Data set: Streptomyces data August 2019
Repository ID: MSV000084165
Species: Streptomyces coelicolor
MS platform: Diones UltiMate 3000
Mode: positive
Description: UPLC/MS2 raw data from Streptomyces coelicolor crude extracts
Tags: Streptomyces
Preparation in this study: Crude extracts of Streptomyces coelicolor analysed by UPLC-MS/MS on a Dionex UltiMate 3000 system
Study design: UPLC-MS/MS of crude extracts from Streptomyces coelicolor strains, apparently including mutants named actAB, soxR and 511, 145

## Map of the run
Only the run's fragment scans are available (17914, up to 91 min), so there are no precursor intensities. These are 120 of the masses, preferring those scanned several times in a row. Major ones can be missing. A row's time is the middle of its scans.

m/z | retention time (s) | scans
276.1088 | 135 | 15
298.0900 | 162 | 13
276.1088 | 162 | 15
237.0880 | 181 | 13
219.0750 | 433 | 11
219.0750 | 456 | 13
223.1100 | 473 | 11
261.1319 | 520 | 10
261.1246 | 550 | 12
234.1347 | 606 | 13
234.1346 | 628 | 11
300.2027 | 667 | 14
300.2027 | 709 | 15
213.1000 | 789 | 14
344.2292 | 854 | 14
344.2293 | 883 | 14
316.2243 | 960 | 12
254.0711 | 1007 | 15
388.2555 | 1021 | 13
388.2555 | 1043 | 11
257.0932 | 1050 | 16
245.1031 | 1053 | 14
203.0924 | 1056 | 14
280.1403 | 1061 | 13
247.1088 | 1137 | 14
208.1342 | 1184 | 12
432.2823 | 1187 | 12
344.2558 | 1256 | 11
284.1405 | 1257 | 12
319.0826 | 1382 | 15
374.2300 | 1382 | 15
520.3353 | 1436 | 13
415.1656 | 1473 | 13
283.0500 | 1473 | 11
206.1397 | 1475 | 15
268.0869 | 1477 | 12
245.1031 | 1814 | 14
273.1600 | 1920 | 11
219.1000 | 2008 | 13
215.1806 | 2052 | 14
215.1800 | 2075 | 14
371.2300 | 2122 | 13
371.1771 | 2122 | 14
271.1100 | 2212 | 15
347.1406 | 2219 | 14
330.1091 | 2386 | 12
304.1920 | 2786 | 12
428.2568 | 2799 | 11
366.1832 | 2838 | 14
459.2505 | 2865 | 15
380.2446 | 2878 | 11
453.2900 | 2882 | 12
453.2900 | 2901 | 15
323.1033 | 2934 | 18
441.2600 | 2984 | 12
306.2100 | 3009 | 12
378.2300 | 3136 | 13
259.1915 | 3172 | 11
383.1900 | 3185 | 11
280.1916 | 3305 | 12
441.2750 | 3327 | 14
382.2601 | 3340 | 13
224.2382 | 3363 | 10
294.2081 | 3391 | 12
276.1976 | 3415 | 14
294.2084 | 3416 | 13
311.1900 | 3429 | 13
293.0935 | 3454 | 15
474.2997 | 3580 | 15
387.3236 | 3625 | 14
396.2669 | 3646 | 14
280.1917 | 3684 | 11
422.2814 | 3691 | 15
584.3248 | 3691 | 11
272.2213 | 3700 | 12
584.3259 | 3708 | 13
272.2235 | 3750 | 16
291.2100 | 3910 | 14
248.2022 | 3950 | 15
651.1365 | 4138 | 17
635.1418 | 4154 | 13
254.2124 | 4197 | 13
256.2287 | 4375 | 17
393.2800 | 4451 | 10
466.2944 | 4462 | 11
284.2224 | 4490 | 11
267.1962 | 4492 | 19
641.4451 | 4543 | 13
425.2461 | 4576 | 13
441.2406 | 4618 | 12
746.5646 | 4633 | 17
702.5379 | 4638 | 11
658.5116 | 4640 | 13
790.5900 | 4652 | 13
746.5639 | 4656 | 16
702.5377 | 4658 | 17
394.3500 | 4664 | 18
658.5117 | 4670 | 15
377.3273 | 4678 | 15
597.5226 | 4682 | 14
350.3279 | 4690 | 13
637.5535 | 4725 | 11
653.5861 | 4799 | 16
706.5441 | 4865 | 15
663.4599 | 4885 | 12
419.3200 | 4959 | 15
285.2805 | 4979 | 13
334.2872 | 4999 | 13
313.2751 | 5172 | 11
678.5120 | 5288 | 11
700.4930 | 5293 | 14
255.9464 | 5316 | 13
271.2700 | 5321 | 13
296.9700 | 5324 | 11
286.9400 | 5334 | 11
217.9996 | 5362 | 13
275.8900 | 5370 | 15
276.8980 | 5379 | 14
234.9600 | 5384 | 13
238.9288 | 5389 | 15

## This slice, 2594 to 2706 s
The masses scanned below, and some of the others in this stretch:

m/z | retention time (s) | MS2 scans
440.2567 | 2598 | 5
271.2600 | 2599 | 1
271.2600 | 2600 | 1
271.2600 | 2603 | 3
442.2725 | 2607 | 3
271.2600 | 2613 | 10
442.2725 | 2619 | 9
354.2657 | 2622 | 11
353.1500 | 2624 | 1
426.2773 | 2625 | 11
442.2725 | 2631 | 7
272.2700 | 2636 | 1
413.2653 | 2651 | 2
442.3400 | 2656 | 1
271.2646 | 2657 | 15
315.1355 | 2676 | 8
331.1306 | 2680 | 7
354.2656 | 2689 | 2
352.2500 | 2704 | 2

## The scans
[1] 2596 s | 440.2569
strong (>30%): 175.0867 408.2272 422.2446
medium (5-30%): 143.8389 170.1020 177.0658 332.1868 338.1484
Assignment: Composition C25H34N3O4+; not identified further. This scan alone may not settle the call.

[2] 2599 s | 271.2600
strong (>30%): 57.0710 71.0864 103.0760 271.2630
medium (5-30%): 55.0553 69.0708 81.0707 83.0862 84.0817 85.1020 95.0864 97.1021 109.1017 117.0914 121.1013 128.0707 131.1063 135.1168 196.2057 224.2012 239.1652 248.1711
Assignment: Fragments with one fitting formula: 71.0864 C5H11+.

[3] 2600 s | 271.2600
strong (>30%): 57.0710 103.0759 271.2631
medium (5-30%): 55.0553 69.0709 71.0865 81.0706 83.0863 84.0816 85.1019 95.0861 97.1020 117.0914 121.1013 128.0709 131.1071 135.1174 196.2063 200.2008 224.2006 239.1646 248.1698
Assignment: Fragments with one fitting formula: 71.0865 C5H11+.

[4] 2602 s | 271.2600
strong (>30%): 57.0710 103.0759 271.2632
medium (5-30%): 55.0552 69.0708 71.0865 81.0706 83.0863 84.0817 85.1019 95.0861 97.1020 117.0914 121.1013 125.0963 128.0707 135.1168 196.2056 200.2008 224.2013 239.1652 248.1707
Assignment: Fragments with one fitting formula: 71.0865 C5H11+.

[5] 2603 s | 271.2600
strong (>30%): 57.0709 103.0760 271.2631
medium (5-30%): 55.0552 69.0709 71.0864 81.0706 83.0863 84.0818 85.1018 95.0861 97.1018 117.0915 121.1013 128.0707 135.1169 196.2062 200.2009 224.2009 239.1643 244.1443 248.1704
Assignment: Fragments with one fitting formula: 71.0864 C5H11+.

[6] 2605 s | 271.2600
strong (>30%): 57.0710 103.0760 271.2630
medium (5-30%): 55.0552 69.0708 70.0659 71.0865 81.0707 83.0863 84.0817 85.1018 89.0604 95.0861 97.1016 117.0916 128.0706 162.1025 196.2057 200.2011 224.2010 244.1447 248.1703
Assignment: Fragments with one fitting formula: 70.0659 C4H8N+, 69.0708 C5H9+. Commonly read as 70.0659 (proline immonium), though other structures fit.

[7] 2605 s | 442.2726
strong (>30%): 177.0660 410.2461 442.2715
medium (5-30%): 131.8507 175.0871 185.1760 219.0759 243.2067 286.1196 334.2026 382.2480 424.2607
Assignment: Precursor loses CH4O to 410.2461. Ion formula probably C25H36N3O4+. This scan alone may not settle the call.

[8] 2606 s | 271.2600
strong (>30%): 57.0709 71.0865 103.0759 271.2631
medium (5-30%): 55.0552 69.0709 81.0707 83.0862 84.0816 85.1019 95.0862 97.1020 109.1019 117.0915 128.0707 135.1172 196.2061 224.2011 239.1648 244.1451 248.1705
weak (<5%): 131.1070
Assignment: Fragments with one fitting formula: 71.0865 C5H11+.

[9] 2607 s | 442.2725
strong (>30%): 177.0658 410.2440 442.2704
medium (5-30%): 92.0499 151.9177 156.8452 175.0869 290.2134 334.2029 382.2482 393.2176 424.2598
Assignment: Ion formula probably C25H36N3O4+. This scan alone may not settle the call.

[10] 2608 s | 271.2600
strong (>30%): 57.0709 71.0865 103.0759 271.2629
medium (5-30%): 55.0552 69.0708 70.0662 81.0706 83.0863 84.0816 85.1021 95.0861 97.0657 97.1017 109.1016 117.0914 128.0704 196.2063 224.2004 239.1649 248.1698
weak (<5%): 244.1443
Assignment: Fragments with one fitting formula: 71.0865 C5H11+, 69.0708 C5H9+.

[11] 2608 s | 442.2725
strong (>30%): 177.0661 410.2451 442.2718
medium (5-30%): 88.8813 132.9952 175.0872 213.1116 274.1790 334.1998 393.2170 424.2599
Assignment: Ion formula probably C25H36N3O4+. This scan alone may not settle the call.

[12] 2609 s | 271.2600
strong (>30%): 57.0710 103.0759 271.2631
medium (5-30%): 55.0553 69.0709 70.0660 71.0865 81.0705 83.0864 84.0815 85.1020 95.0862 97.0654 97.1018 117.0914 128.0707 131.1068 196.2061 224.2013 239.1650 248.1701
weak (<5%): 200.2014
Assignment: Fragments with one fitting formula: 70.0660 C4H8N+. Commonly read as 70.0660 (proline immonium), though other structures fit.

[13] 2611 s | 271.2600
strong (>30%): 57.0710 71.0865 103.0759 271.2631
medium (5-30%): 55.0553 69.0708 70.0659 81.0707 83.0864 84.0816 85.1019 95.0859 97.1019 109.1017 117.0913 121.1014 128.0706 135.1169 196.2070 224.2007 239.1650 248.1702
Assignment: Fragments with one fitting formula: 70.0659 C4H8N+, 69.0708 C5H9+.

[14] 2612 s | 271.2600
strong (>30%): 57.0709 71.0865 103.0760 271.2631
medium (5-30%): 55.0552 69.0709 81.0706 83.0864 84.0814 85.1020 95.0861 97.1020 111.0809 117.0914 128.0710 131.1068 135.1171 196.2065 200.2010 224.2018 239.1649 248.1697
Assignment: Fragments with one fitting formula: 71.0865 C5H11+.

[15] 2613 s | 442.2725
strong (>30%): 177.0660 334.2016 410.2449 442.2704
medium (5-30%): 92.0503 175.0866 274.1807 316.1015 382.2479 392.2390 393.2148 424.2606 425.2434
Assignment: Ion formula probably C25H36N3O4+. This scan alone may not settle the call.

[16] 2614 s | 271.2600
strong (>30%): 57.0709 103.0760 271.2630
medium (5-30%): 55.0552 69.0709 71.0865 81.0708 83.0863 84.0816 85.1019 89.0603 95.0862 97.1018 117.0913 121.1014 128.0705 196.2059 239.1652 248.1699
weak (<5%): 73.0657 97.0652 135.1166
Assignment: Fragments with one fitting formula: 71.0865 C5H11+.

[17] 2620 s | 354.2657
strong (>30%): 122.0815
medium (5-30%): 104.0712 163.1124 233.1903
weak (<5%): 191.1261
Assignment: Ion C20H36NO4+, likely [M+H]+ of C20H35NO4; structure open.
Candidates for C20H35NO4 [M+H]+, with the chance of each: CCCCCCCCCc1ccc(O)c(CNC(CO)(CO)CO)c1 (in silico) 12% | none of these 88%

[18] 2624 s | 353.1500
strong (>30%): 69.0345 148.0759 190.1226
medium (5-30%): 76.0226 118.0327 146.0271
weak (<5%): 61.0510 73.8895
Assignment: Ion formula probably C18H22N2NaO4+. This ion alone may not settle the call.

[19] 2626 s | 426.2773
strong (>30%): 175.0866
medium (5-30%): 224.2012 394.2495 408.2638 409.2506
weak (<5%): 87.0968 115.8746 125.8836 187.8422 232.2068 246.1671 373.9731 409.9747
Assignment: Precursor loses NH3 to 409.2506. Composition C25H36N3O3+; not identified further. This scan alone may not settle the call.

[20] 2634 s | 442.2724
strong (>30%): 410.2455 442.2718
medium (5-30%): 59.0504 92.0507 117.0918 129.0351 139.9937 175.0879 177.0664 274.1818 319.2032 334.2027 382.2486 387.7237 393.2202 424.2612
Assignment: Ion formula probably C25H36N3O4+.

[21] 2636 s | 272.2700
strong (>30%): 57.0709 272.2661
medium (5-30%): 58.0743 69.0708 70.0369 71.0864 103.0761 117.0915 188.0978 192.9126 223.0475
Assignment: Fragments with one fitting formula: 71.0864 C5H11+, 69.0708 C5H9+.

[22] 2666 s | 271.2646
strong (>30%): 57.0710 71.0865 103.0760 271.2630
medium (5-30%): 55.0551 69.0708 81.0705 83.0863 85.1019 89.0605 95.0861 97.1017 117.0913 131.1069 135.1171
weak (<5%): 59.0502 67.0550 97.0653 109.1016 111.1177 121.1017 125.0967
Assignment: Fragments with one fitting formula: 117.0913 C6H13O2+, 103.0760 C5H11O2+, 85.1019 C6H13+, 83.0863 C6H11+, 69.0708 C5H9+.

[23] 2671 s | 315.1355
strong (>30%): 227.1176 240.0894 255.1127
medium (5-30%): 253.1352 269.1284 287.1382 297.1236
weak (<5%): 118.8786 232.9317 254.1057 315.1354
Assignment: Ion formula probably C17H19N2O4+. The call may need more than this one scan.

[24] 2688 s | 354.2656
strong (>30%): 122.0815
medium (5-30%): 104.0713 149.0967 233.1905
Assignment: Ion C20H36NO4+, likely [M+H]+ of C20H35NO4; structure open.
Candidates for C20H35NO4 [M+H]+, with the chance of each: CCCCCCCCCc1ccc(O)c(CNC(CO)(CO)CO)c1 (in silico) 12% | none of these 88%

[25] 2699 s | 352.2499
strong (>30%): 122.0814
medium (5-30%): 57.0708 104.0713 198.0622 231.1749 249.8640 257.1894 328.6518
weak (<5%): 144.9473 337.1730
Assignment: Fragments with one fitting formula: 122.0814 C4H12NO3+, 104.0713 C4H10NO2+. Candidate ion formulas, none certain: C20H34NO4+ 0.73.

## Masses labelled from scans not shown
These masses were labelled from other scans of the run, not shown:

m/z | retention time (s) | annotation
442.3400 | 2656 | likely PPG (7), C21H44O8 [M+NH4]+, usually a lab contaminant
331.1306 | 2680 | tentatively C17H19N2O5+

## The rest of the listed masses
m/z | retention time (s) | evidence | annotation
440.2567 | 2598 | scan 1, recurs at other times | probably C25H34N3O4+ (perhaps background, or a peak's tail)
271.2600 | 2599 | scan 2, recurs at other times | unknown (perhaps background, or a peak's tail)
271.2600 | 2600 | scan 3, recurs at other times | unknown (perhaps background, or a peak's tail)
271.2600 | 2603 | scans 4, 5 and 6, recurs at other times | unknown (perhaps background, or a peak's tail)
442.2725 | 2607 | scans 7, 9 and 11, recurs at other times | tentatively C25H36N3O4+ (perhaps background, or a peak's tail)
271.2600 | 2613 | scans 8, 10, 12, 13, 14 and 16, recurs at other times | unknown (perhaps background, or a peak's tail)
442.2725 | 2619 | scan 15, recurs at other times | tentatively C25H36N3O4+ (perhaps background, or a peak's tail)
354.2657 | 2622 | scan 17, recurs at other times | probably C20H35NO4 [M+H]+ (perhaps background, or a peak's tail)
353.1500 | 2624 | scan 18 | tentatively C18H22N2NaO4+
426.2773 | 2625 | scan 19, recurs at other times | probably C25H36N3O3+ (perhaps background, or a peak's tail)
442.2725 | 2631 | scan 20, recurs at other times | tentatively C25H36N3O4+ (perhaps background, or a peak's tail)
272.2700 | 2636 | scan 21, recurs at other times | unknown (perhaps background, or a peak's tail)
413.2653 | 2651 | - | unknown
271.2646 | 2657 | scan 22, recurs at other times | unknown (perhaps background, or a peak's tail)
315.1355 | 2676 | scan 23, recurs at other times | tentatively C17H19N2O4+ (perhaps background, or a peak's tail)
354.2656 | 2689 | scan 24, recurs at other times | probably C20H35NO4 [M+H]+ (perhaps background, or a peak's tail)
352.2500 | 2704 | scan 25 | unknown